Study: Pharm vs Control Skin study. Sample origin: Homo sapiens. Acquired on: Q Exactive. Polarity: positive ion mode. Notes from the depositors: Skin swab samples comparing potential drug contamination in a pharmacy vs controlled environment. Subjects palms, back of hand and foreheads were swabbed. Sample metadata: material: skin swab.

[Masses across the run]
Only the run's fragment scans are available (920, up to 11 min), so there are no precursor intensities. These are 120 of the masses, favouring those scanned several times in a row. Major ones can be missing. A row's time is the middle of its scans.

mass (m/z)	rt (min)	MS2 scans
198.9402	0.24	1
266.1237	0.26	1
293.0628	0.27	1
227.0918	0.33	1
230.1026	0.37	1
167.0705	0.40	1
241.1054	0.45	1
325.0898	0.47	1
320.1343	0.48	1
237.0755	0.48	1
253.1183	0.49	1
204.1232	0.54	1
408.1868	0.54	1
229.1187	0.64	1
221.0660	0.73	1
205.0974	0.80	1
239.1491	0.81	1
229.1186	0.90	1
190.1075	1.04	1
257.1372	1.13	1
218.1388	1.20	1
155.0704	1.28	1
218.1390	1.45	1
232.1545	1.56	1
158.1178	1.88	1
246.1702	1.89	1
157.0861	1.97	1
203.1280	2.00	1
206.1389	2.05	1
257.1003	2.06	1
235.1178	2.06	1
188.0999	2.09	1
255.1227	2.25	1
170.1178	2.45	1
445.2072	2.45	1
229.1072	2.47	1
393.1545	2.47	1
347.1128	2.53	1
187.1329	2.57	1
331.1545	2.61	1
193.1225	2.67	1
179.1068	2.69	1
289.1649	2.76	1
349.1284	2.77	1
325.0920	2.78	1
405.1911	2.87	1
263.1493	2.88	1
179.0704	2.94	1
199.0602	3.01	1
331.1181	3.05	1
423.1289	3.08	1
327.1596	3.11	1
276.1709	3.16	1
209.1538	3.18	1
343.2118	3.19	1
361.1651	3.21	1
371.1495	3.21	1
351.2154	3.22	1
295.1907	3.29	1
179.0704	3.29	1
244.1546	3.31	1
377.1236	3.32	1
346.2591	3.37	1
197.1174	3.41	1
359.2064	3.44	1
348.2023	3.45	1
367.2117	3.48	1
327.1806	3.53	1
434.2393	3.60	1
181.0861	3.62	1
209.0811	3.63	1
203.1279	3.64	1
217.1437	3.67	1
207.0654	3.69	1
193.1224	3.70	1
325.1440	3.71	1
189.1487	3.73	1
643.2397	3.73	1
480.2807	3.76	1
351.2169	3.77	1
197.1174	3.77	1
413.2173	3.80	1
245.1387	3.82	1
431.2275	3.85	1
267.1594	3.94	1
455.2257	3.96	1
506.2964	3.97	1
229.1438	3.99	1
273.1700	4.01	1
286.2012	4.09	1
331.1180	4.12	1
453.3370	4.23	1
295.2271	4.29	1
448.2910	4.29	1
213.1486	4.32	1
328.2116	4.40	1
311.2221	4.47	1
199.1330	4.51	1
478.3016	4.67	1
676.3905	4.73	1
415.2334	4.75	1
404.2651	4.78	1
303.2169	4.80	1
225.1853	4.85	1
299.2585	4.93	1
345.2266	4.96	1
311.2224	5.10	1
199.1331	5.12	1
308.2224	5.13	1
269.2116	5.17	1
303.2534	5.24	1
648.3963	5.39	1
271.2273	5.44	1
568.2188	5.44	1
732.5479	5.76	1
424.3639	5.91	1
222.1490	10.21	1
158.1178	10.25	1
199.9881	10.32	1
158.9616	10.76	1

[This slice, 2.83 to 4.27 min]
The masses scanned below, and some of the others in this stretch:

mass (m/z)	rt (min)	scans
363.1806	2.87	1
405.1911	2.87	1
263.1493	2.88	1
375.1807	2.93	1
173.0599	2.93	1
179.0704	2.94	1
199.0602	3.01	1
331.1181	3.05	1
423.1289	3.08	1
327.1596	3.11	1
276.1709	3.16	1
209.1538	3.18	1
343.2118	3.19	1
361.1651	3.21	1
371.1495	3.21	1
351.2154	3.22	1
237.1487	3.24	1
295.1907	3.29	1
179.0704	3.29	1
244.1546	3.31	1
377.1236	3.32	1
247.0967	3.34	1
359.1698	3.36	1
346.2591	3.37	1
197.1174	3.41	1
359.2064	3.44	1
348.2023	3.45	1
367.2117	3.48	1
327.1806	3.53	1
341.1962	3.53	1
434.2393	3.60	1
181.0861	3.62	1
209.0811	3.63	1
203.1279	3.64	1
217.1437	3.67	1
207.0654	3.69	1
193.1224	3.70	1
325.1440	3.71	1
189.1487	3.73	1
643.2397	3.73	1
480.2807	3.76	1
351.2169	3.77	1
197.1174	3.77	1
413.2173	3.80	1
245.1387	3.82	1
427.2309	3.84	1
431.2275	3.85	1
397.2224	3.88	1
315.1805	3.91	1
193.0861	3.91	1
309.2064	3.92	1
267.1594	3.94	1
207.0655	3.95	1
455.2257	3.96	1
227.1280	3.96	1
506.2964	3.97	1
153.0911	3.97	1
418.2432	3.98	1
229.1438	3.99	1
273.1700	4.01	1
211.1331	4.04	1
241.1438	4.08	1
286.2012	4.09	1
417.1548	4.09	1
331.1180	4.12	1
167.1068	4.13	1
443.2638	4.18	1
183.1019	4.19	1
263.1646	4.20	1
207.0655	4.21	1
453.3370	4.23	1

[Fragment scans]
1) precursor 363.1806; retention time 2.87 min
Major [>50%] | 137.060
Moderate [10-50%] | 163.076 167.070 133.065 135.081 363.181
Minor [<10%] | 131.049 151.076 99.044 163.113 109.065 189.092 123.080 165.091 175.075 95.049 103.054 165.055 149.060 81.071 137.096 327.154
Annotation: Composition C20H27O6+; not identified further.
Peaks:
- m/z 95.049 C6H7O+
- m/z 99.044 C5H7O2+
- m/z 109.065 C7H9O+
- m/z 131.049 C9H7O+
- m/z 133.065 C9H9O+
- m/z 137.060 C8H9O2+
- m/z 151.076 C9H11O2+
- m/z 163.076 C10H11O2+
- m/z 163.113 C11H15O+
- m/z 165.091 C10H13O2+
- m/z 167.070 C9H11O3+
- m/z 175.075 C11H11O2+
- m/z 189.092 C12H13O2+
- m/z 363.181 C20H27O6+ precursor

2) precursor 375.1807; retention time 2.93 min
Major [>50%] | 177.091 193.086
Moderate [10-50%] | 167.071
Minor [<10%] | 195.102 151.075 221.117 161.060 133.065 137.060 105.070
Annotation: Composition C21H27O6+; not identified further.
Peaks:
- m/z 151.075 C9H11O2+
- m/z 161.060 C10H9O2+
- m/z 167.071 C9H11O3+
- m/z 177.091 C11H13O2+
- m/z 193.086 C11H13O3+
- m/z 195.102 C11H15O3+
- m/z 221.117 C13H17O3+

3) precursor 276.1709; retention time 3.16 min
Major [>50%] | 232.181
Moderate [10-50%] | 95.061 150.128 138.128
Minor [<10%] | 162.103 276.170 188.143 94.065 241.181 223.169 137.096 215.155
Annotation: Composition C15H22N3O2+; not identified further.
Ranked candidates for C15H21N3O2 [M+H]+:
- CCCCCc1cccn1C(Cc1cnc[nH]1)C(=O)O (in silico): 0.12
- something else: 0.88
Peaks:
- m/z 94.065 C6H8N+
- m/z 95.061 C5H7N2+
- m/z 138.128 C9H16N+
- m/z 150.128 C10H16N+
- m/z 162.103 C9H12N3+
- m/z 188.143 C13H18N+ (C2H4N2O2 lost)
- m/z 232.181 C14H22N3+ (CO2 lost)
- m/z 276.170 C15H22N3O2+ precursor

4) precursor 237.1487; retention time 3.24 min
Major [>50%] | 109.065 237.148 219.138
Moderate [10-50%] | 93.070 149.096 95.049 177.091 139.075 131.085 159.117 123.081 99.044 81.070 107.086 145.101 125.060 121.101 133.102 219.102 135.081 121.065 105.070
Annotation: Level 3: related to the [M+H-2H2O]+ ion of Dihydroartemisinin, CC1CCC2C(C)C(O)OC3OC4(C)CCC1C32OO4, with -C (-12.0000 Da). That gives C14H21O3+. The link is tentative.
Peaks:
- m/z 81.070 C6H9+
- m/z 93.070 C7H9+
- m/z 95.049 C6H7O+
- m/z 105.070 C8H9+
- m/z 107.086 C8H11+
- m/z 109.065 C7H9O+
- m/z 121.065 C8H9O+
- m/z 121.101 C9H13+
- m/z 125.060 C7H9O2+
- m/z 131.085 C10H11+
- m/z 133.102 C10H13+
- m/z 139.075 C8H11O2+ (C6H10O lost)
- m/z 145.101 C11H13+ (C3H8O3 lost)
- m/z 149.096 C10H13O+ (C4H8O2 lost)
- m/z 159.117 C12H15+ (C2H6O3 lost)
- m/z 219.138 C14H19O2+ (H2O lost)
- m/z 237.148 C14H21O3+ precursor

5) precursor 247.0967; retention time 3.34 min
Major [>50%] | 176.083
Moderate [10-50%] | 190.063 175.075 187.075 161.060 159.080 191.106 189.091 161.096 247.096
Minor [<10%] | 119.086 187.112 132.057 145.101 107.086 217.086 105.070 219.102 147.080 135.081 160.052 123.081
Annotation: Composition C14H15O4+; not identified further.
Peaks:
- m/z 105.070 C8H9+
- m/z 107.086 C8H11+
- m/z 119.086 C9H11+
- m/z 145.101 C11H13+
- m/z 147.080 C10H11O+
- m/z 159.080 C11H11O+ (C3H4O3 lost)
- m/z 161.060 C10H9O2+ (C4H6O2 lost)
- m/z 161.096 C11H13O+ (C3H2O3 lost)
- m/z 175.075 C11H11O2+ (C3H4O2 lost)
- m/z 176.083 C11H12O2+•
- m/z 187.075 C12H11O2+ (C2H4O2 lost)
- m/z 189.091 C12H13O2+ (C2H2O2 lost)
- m/z 190.063 C11H10O3+•
- m/z 191.106 C12H15O2+ (C2O2 lost)
- m/z 217.086 C13H13O3+ (CH2O lost)
- m/z 219.102 C13H15O3+ (CO lost)
- m/z 247.096 C14H15O4+ precursor

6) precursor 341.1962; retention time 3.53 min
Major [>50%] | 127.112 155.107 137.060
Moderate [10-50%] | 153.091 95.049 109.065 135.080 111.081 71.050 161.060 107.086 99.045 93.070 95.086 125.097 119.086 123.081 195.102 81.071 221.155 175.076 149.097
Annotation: Composition C18H29O6+; not identified further.
Peaks:
- m/z 71.050 C4H7O+
- m/z 81.071 C6H9+
- m/z 93.070 C7H9+
- m/z 95.049 C6H7O+
- m/z 95.086 C7H11+
- m/z 99.045 C5H7O2+
- m/z 107.086 C8H11+
- m/z 109.065 C7H9O+
- m/z 111.081 C7H11O+
- m/z 119.086 C9H11+
- m/z 127.112 C8H15O+
- m/z 137.060 C8H9O2+
- m/z 149.097 C10H13O+
- m/z 153.091 C9H13O2+
- m/z 155.107 C9H15O2+
- m/z 161.060 C10H9O2+
- m/z 175.076 C11H11O2+
- m/z 195.102 C11H15O3+
- m/z 221.155 C14H21O2+

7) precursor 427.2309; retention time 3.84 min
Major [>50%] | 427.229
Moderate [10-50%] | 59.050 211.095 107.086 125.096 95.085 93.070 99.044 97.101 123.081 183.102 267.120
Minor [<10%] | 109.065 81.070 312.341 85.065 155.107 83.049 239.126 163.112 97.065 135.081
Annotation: C20H36NaO8+; most likely C20H36O8 as [M+Na]+. No structure assigned.
Peaks:
- m/z 59.050 C3H7O+
- m/z 81.070 C6H9+
- m/z 83.049 C5H7O+
- m/z 85.065 C5H9O+
- m/z 93.070 C7H9+
- m/z 95.085 C7H11+
- m/z 97.065 C6H9O+
- m/z 97.101 C7H13+
- m/z 99.044 C5H7O2+
- m/z 107.086 C8H11+
- m/z 109.065 C7H9O+
- m/z 155.107 C9H15O2+
- m/z 163.112 C11H15O+
- m/z 183.102 C10H15O3+
- m/z 211.095 C9H16NaO4+
- m/z 239.126 C11H20NaO4+
- m/z 267.120 C12H20NaO5+
- m/z 427.229 C20H36NaO8+ precursor

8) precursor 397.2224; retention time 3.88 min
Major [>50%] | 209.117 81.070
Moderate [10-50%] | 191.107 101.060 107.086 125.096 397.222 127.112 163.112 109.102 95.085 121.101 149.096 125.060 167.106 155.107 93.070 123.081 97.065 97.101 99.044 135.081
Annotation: Composition C21H33O7+; not identified further. This ion alone may not settle the call.
Peaks:
- m/z 81.070 C6H9+
- m/z 93.070 C7H9+
- m/z 95.085 C7H11+
- m/z 97.065 C6H9O+
- m/z 97.101 C7H13+
- m/z 99.044 C5H7O2+
- m/z 101.060 C5H9O2+
- m/z 107.086 C8H11+
- m/z 109.102 C8H13+
- m/z 121.101 C9H13+
- m/z 125.060 C7H9O2+
- m/z 127.112 C8H15O+
- m/z 149.096 C10H13O+
- m/z 155.107 C9H15O2+
- m/z 163.112 C11H15O+
- m/z 167.106 C10H15O2+
- m/z 191.107 C12H15O2+
- m/z 209.117 C12H17O3+
- m/z 397.222 C21H33O7+ precursor

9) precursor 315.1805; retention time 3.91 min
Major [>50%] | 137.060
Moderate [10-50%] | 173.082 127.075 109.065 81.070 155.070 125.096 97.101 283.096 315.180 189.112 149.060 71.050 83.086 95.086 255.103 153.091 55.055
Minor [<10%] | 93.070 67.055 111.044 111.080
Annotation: Composition C16H27O6+; not identified further.
Peaks:
- m/z 55.055 C4H7+
- m/z 67.055 C5H7+
- m/z 71.050 C4H7O+
- m/z 81.070 C6H9+
- m/z 83.086 C6H11+
- m/z 93.070 C7H9+
- m/z 95.086 C7H11+
- m/z 97.101 C7H13+
- m/z 109.065 C7H9O+
- m/z 111.044 C6H7O2+
- m/z 111.080 C7H11O+
- m/z 127.075 C7H11O2+
- m/z 137.060 C8H9O2+
- m/z 149.060 C9H9O2+
- m/z 153.091 C9H13O2+
- m/z 155.070 C8H11O3+
- m/z 173.082 C8H13O4+
- m/z 189.112 C9H17O4+
- m/z 315.180 C16H27O6+ precursor

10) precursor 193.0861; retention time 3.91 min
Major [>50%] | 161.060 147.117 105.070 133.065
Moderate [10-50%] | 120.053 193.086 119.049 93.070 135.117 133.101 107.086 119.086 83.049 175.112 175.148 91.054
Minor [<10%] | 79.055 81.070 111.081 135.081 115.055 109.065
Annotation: Composition C11H13O3+; not identified further.
Peaks:
- m/z 79.055 C6H7+
- m/z 81.070 C6H9+
- m/z 83.049 C5H7O+
- m/z 91.054 C7H7+
- m/z 93.070 C7H9+
- m/z 105.070 C8H9+ (C3H4O3 lost)
- m/z 107.086 C8H11+ (C3H2O3 lost)
- m/z 109.065 C7H9O+ (C4H4O2 lost)
- m/z 111.081 C7H11O+ (C4H2O2 lost)
- m/z 115.055 C9H7+ (C2H6O3 lost)
- m/z 119.049 C8H7O+ (C3H6O2 lost)
- m/z 119.086 C9H11+ (C2H2O3 lost)
- m/z 133.065 C9H9O+ (C2H4O2 lost)
- m/z 161.060 C10H9O2+ (CH4O lost)
- m/z 193.086 C11H13O3+ precursor

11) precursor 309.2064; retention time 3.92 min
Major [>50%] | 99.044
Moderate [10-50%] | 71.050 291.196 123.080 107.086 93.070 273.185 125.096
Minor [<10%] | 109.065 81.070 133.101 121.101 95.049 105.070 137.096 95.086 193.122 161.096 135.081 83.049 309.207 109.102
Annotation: Composition C18H29O4+; not identified further.
Peaks:
- m/z 71.050 C4H7O+
- m/z 81.070 C6H9+
- m/z 83.049 C5H7O+
- m/z 93.070 C7H9+
- m/z 95.049 C6H7O+
- m/z 95.086 C7H11+
- m/z 99.044 C5H7O2+
- m/z 105.070 C8H9+
- m/z 107.086 C8H11+
- m/z 109.065 C7H9O+
- m/z 109.102 C8H13+
- m/z 121.101 C9H13+
- m/z 133.101 C10H13+
- m/z 137.096 C9H13O+
- m/z 161.096 C11H13O+
- m/z 193.122 C12H17O2+
- m/z 273.185 C18H25O2+ (2 H2O lost)
- m/z 291.196 C18H27O3+ (H2O lost)
- m/z 309.207 C18H29O4+ precursor

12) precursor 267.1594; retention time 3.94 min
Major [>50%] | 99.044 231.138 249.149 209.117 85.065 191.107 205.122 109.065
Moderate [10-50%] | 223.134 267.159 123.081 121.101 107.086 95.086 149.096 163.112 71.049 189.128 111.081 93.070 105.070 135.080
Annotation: Composition C15H23O4+; not identified further.
Peaks:
- m/z 71.049 C4H7O+
- m/z 85.065 C5H9O+
- m/z 93.070 C7H9+
- m/z 95.086 C7H11+
- m/z 99.044 C5H7O2+
- m/z 105.070 C8H9+
- m/z 107.086 C8H11+
- m/z 109.065 C7H9O+
- m/z 111.081 C7H11O+
- m/z 121.101 C9H13+
- m/z 149.096 C10H13O+
- m/z 163.112 C11H15O+
- m/z 189.128 C13H17O+ (C2H6O3 lost)
- m/z 191.107 C12H15O2+ (C3H8O2 lost)
- m/z 205.122 C13H17O2+ (C2H6O2 lost)
- m/z 209.117 C12H17O3+ (C3H6O lost)
- m/z 223.134 C13H19O3+ (C2H4O lost)
- m/z 231.138 C15H19O2+ (2 H2O lost)
- m/z 249.149 C15H21O3+ (H2O lost)
- m/z 267.159 C15H23O4+ precursor

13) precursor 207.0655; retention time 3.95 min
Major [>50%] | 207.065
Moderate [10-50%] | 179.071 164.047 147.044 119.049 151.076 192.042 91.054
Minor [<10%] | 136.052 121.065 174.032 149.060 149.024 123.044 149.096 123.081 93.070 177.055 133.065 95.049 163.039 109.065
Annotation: C11H11O4+; most likely C11H10O4 as [M+H]+. No structure assigned.
Peaks:
- m/z 91.054 C7H7+
- m/z 93.070 C7H9+
- m/z 95.049 C6H7O+
- m/z 109.065 C7H9O+ (C4H2O3 lost)
- m/z 119.049 C8H7O+ (C3H4O3 lost)
- m/z 121.065 C8H9O+ (C3H2O3 lost)
- m/z 123.044 C7H7O2+ (C4H4O2 lost)
- m/z 133.065 C9H9O+ (C2H2O3 lost)
- m/z 136.052 C8H8O2+•
- m/z 147.044 C9H7O2+ (C2H4O2 lost)
- m/z 149.024 C8H5O3+ (C3H6O lost)
- m/z 149.060 C9H9O2+ (C2H2O2 lost)
- m/z 151.076 C9H11O2+ (C2O2 lost)
- m/z 163.039 C9H7O3+ (C2H4O lost)
- m/z 164.047 C9H8O3+•
- m/z 174.032 C10H6O3+•
- m/z 177.055 C10H9O3+ (CH2O lost)
- m/z 179.071 C10H11O3+ (CO lost)
- m/z 192.042 C10H8O4+•
- m/z 207.065 C11H11O4+ precursor

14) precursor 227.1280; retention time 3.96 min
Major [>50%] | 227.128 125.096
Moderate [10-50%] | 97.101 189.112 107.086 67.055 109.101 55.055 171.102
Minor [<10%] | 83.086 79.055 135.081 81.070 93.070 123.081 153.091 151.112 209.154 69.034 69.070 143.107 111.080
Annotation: Composition C12H19O4+; not identified further. Possibly formed in the source.
Peaks:
- m/z 55.055 C4H7+
- m/z 67.055 C5H7+
- m/z 69.034 C4H5O+
- m/z 69.070 C5H9+
- m/z 79.055 C6H7+
- m/z 81.070 C6H9+
- m/z 83.086 C6H11+
- m/z 93.070 C7H9+
- m/z 97.101 C7H13+
- m/z 107.086 C8H11+
- m/z 109.101 C8H13+
- m/z 111.080 C7H11O+
- m/z 143.107 C8H15O2+ (C4H4O2 lost)
- m/z 151.112 C10H15O+ (C2H4O3 lost)
- m/z 153.091 C9H13O2+ (C3H6O2 lost)
- m/z 171.102 C9H15O3+ (C3H4O lost)
- m/z 189.112 C9H17O4+ (C3H2 lost)
- m/z 227.128 C12H19O4+ precursor

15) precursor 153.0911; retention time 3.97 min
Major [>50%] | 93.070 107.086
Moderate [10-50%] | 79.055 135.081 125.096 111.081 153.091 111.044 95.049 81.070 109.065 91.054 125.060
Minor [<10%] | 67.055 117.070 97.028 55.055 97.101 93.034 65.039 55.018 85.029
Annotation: Composition C9H13O2+; not identified further. Possibly formed in the source.
Peaks:
- m/z 55.055 C4H7+ (C5H6O2 lost)
- m/z 67.055 C5H7+ (C4H6O2 lost)
- m/z 79.055 C6H7+ (C3H6O2 lost)
- m/z 81.070 C6H9+ (C3H4O2 lost)
- m/z 91.054 C7H7+ (C2H6O2 lost)
- m/z 93.034 C6H5O+ (C3H8O lost)
- m/z 93.070 C7H9+ (C2H4O2 lost)
- m/z 95.049 C6H7O+ (C3H6O lost)
- m/z 97.028 C5H5O2+ (C4H8 lost)
- m/z 97.101 C7H13+ (C2O2 lost)
- m/z 107.086 C8H11+ (CH2O2 lost)
- m/z 109.065 C7H9O+ (C2H4O lost)
- m/z 111.044 C6H7O2+ (C3H6 lost)
- m/z 111.081 C7H11O+ (C2H2O lost)
- m/z 117.070 C9H9+ (2 H2O lost)
- m/z 125.060 C7H9O2+ (C2H4 lost)
- m/z 153.091 C9H13O2+ precursor

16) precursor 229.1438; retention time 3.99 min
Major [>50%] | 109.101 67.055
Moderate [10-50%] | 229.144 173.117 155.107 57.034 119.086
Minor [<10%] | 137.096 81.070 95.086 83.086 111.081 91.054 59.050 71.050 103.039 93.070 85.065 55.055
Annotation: C12H21O4+; most likely C12H20O4 as [M+H]+. No structure assigned.
Peaks:
- m/z 57.034 C3H5O+
- m/z 59.050 C3H7O+
- m/z 67.055 C5H7+
- m/z 81.070 C6H9+
- m/z 83.086 C6H11+
- m/z 91.054 C7H7+
- m/z 95.086 C7H11+
- m/z 109.101 C8H13+
- m/z 111.081 C7H11O+
- m/z 119.086 C9H11+
- m/z 137.096 C9H13O+ (C3H8O3 lost)
- m/z 155.107 C9H15O2+ (C3H6O2 lost)
- m/z 173.117 C9H17O3+ (C3H4O lost)
- m/z 229.144 C12H21O4+ precursor

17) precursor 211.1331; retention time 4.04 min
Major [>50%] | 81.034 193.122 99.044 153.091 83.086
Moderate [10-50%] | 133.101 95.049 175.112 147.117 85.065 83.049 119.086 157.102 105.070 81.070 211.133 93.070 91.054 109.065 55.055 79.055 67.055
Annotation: Composition C12H19O3+; not identified further.
Peaks:
- m/z 55.055 C4H7+
- m/z 67.055 C5H7+
- m/z 79.055 C6H7+
- m/z 81.034 C5H5O+
- m/z 81.070 C6H9+
- m/z 83.049 C5H7O+
- m/z 83.086 C6H11+
- m/z 85.065 C5H9O+
- m/z 91.054 C7H7+
- m/z 93.070 C7H9+
- m/z 95.049 C6H7O+
- m/z 99.044 C5H7O2+
- m/z 105.070 C8H9+
- m/z 109.065 C7H9O+
- m/z 119.086 C9H11+ (C3H8O3 lost)
- m/z 133.101 C10H13+ (C2H6O3 lost)
- m/z 147.117 C11H15+ (CH2O2 + H2O lost)
- m/z 153.091 C9H13O2+ (C3H6O lost)
- m/z 157.102 C12H13+ (3 H2O lost)
- m/z 175.112 C12H15O+ (2 H2O lost)
- m/z 193.122 C12H17O2+ (H2O lost)
- m/z 211.133 C12H19O3+ precursor

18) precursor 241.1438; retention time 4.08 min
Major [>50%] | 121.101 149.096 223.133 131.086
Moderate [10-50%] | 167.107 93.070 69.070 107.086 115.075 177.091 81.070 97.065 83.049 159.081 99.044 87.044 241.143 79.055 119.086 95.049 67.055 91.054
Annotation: C13H21O4+; most likely C13H20O4 as [M+H]+. No structure assigned.
Peaks:
- m/z 67.055 C5H7+
- m/z 69.070 C5H9+
- m/z 79.055 C6H7+
- m/z 81.070 C6H9+
- m/z 83.049 C5H7O+
- m/z 87.044 C4H7O2+
- m/z 91.054 C7H7+
- m/z 93.070 C7H9+
- m/z 95.049 C6H7O+
- m/z 97.065 C6H9O+
- m/z 99.044 C5H7O2+
- m/z 107.086 C8H11+
- m/z 115.075 C6H11O2+
- m/z 119.086 C9H11+
- m/z 121.101 C9H13+
- m/z 131.086 C10H11+
- m/z 149.096 C10H13O+ (C3H8O3 lost)
- m/z 159.081 C11H11O+
- m/z 167.107 C10H15O2+ (C3H6O2 lost)
- m/z 177.091 C11H13O2+
- m/z 223.133 C13H19O3+ (H2O lost)
- m/z 241.143 C13H21O4+ precursor

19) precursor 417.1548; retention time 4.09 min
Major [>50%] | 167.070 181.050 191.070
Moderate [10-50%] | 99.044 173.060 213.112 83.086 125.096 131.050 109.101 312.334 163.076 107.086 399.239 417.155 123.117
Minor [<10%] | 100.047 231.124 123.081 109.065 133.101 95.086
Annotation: Composition C22H25O8+; not identified further.
Peaks:
- m/z 83.086 C6H11+
- m/z 95.086 C7H11+
- m/z 99.044 C5H7O2+
- m/z 107.086 C8H11+
- m/z 109.065 C7H9O+
- m/z 109.101 C8H13+
- m/z 123.117 C9H15+
- m/z 131.050 C9H7O+
- m/z 133.101 C10H13+
- m/z 163.076 C10H11O2+
- m/z 167.070 C9H11O3+
- m/z 173.060 C11H9O2+
- m/z 181.050 C9H9O4+
- m/z 191.070 C11H11O3+
- m/z 213.112 C11H17O4+
- m/z 231.124 C11H19O5+
- m/z 417.155 C22H25O8+ precursor

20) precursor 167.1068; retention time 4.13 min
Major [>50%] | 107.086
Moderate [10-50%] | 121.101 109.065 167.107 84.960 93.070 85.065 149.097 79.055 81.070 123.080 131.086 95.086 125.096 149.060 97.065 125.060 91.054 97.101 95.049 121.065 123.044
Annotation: Composition C10H15O2+; not identified further.
Peaks:
- m/z 79.055 C6H7+ (C4H8O2 lost)
- m/z 81.070 C6H9+ (C4H6O2 lost)
- m/z 85.065 C5H9O+ (C5H6O lost)
- m/z 91.054 C7H7+ (C3H8O2 lost)
- m/z 93.070 C7H9+ (C3H6O2 lost)
- m/z 95.049 C6H7O+ (C4H8O lost)
- m/z 95.086 C7H11+ (C3H4O2 lost)
- m/z 97.065 C6H9O+ (C4H6O lost)
- m/z 97.101 C7H13+ (C3H2O2 lost)
- m/z 107.086 C8H11+ (C2H4O2 lost)
- m/z 109.065 C7H9O+ (C3H6O lost)
- m/z 121.065 C8H9O+ (C2H6O lost)
- m/z 121.101 C9H13+ (CH2O2 lost)
- m/z 123.044 C7H7O2+ (C3H8 lost)
- m/z 125.060 C7H9O2+ (C3H6 lost)
- m/z 131.086 C10H11+ (2 H2O lost)
- m/z 149.097 C10H13O+ (H2O lost)
- m/z 167.107 C10H15O2+ precursor

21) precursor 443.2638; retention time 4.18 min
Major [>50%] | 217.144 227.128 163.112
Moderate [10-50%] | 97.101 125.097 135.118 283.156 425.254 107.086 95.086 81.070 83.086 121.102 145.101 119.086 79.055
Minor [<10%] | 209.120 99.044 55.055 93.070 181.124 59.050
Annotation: C23H39O8+; most likely C23H38O8 as [M+H]+. No structure assigned.
Peaks:
- m/z 55.055 C4H7+
- m/z 59.050 C3H7O+
- m/z 79.055 C6H7+
- m/z 81.070 C6H9+
- m/z 83.086 C6H11+
- m/z 93.070 C7H9+
- m/z 95.086 C7H11+
- m/z 97.101 C7H13+
- m/z 99.044 C5H7O2+
- m/z 107.086 C8H11+
- m/z 119.086 C9H11+
- m/z 121.102 C9H13+
- m/z 135.118 C10H15+
- m/z 145.101 C11H13+
- m/z 163.112 C11H15O+
- m/z 217.144 C11H21O4+
- m/z 227.128 C12H19O4+
- m/z 425.254 C23H37O7+ (H2O lost)

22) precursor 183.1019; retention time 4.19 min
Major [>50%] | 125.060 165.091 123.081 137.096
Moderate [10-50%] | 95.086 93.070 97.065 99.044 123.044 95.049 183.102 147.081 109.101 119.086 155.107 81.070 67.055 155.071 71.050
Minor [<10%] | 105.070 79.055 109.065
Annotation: Composition C10H15O3+; not identified further.
Peaks:
- m/z 67.055 C5H7+
- m/z 71.050 C4H7O+
- m/z 79.055 C6H7+
- m/z 81.070 C6H9+
- m/z 93.070 C7H9+ (C3H6O3 lost)
- m/z 95.049 C6H7O+ (C4H8O2 lost)
- m/z 95.086 C7H11+ (C3H4O3 lost)
- m/z 97.065 C6H9O+ (C4H6O2 lost)
- m/z 99.044 C5H7O2+ (C5H8O lost)
- m/z 105.070 C8H9+ (C2H6O3 lost)
- m/z 109.065 C7H9O+ (C3H6O2 lost)
- m/z 109.101 C8H13+ (C2H2O3 lost)
- m/z 119.086 C9H11+ (CH2O2 + H2O lost)
- m/z 123.044 C7H7O2+ (C3H8O lost)
- m/z 125.060 C7H9O2+ (C3H6O lost)
- m/z 137.096 C9H13O+ (CH2O2 lost)
- m/z 147.081 C10H11O+ (2 H2O lost)
- m/z 155.071 C8H11O3+ (C2H4 lost)
- m/z 155.107 C9H15O2+ (CO lost)
- m/z 165.091 C10H13O2+ (H2O lost)
- m/z 183.102 C10H15O3+ precursor

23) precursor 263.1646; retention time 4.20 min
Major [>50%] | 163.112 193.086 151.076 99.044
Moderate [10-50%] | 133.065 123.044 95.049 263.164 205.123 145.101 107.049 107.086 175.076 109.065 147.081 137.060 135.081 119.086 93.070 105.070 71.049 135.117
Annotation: Composition C16H23O3+; not identified further.
Peaks:
- m/z 71.049 C4H7O+
- m/z 93.070 C7H9+
- m/z 95.049 C6H7O+
- m/z 99.044 C5H7O2+
- m/z 105.070 C8H9+
- m/z 107.049 C7H7O+
- m/z 107.086 C8H11+
- m/z 109.065 C7H9O+
- m/z 119.086 C9H11+
- m/z 123.044 C7H7O2+
- m/z 133.065 C9H9O+
- m/z 135.117 C10H15+
- m/z 137.060 C8H9O2+
- m/z 145.101 C11H13+
- m/z 147.081 C10H11O+
- m/z 151.076 C9H11O2+
- m/z 163.112 C11H15O+
- m/z 175.076 C11H11O2+ (C5H12O lost)
- m/z 193.086 C11H13O3+ (C5H10 lost)
- m/z 205.123 C13H17O2+ (C3H6O lost)
- m/z 263.164 C16H23O3+ precursor

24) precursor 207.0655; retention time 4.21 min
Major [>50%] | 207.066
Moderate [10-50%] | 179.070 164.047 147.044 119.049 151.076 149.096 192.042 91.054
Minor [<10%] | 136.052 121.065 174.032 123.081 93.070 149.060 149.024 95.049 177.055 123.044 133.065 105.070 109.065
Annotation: Composition C11H11O4+; not identified further.
Peaks:
- m/z 91.054 C7H7+
- m/z 93.070 C7H9+
- m/z 95.049 C6H7O+
- m/z 105.070 C8H9+
- m/z 109.065 C7H9O+ (C4H2O3 lost)
- m/z 119.049 C8H7O+ (C3H4O3 lost)
- m/z 121.065 C8H9O+ (C3H2O3 lost)
- m/z 123.044 C7H7O2+ (C4H4O2 lost)
- m/z 133.065 C9H9O+ (C2H2O3 lost)
- m/z 136.052 C8H8O2+•
- m/z 147.044 C9H7O2+ (C2H4O2 lost)
- m/z 149.024 C8H5O3+ (C3H6O lost)
- m/z 149.060 C9H9O2+ (C2H2O2 lost)
- m/z 151.076 C9H11O2+ (C2O2 lost)
- m/z 164.047 C9H8O3+•
- m/z 174.032 C10H6O3+•
- m/z 177.055 C10H9O3+ (CH2O lost)
- m/z 179.070 C10H11O3+ (CO lost)
- m/z 192.042 C10H8O4+•
- m/z 207.066 C11H11O4+ precursor

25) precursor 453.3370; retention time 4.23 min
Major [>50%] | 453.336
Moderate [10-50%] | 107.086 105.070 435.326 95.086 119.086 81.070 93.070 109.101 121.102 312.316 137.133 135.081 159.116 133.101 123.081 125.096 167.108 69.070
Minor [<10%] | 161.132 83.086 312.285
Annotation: Composition C30H45O3+; not identified further.
Peaks:
- m/z 69.070 C5H9+
- m/z 81.070 C6H9+
- m/z 83.086 C6H11+
- m/z 93.070 C7H9+
- m/z 95.086 C7H11+
- m/z 105.070 C8H9+
- m/z 107.086 C8H11+
- m/z 109.101 C8H13+
- m/z 119.086 C9H11+
- m/z 121.102 C9H13+
- m/z 133.101 C10H13+
- m/z 137.133 C10H17+
- m/z 159.116 C12H15+
- m/z 161.132 C12H17+
- m/z 167.108 C10H15O2+
- m/z 435.326 C30H43O2+ (H2O lost)
- m/z 453.336 C30H45O3+ precursor

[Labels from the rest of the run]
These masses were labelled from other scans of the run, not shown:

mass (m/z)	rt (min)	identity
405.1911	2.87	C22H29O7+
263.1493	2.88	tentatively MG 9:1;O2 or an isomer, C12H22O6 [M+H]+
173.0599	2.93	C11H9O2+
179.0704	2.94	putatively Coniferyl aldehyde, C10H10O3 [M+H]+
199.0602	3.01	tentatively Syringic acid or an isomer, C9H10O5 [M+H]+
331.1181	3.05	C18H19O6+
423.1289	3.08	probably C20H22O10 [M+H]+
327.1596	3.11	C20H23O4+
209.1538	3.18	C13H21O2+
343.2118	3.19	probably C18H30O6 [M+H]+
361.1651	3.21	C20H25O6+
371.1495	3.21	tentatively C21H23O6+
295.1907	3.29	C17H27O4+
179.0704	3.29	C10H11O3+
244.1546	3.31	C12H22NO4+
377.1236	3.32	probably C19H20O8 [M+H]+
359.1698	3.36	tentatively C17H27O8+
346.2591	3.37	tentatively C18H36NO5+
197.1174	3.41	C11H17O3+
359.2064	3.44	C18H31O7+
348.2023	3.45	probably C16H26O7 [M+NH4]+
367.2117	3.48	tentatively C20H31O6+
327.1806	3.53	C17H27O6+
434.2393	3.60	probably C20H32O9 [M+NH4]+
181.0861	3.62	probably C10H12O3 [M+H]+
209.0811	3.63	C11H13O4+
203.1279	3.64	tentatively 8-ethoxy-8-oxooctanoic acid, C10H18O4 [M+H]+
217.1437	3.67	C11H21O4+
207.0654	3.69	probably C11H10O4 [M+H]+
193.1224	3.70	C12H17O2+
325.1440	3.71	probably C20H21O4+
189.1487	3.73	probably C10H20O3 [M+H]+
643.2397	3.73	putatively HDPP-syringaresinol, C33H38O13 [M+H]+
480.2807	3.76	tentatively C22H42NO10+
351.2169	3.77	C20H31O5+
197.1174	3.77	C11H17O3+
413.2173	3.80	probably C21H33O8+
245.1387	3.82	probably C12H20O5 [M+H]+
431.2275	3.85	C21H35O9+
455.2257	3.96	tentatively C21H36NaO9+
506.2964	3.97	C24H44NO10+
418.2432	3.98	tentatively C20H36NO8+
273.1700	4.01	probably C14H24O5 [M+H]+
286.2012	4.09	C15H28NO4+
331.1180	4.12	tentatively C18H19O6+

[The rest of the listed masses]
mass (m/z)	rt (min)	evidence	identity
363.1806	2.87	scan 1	C20H27O6+
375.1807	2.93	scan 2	C21H27O6+
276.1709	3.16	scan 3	C15H22N3O2+
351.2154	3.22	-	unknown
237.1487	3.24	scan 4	C14H21O3+
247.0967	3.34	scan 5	C14H15O4+
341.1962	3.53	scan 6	C18H29O6+
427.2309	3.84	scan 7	probably C20H36O8 [M+Na]+
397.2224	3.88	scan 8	probably C21H33O7+
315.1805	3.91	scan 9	C16H27O6+
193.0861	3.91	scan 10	C11H13O3+
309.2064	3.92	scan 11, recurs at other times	C18H29O4+ (perhaps background, or a peak's tail)
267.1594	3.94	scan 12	C15H23O4+
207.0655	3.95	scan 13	probably C11H10O4 [M+H]+
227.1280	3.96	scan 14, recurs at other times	C12H19O4+ (perhaps background, or a peak's tail)
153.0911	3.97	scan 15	C9H13O2+
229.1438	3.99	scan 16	probably C12H20O4 [M+H]+
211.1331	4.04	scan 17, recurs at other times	C12H19O3+ (perhaps background, or a peak's tail)
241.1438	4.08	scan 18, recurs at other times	probably C13H20O4 [M+H]+ (perhaps background, or a peak's tail)
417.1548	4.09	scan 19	C22H25O8+
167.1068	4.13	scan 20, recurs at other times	C10H15O2+ (perhaps background, or a peak's tail)
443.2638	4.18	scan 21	probably C23H38O8 [M+H]+
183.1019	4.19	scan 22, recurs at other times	C10H15O3+ (perhaps background, or a peak's tail)
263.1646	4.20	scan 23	C16H23O3+
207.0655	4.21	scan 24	C11H11O4+
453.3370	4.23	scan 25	C30H45O3+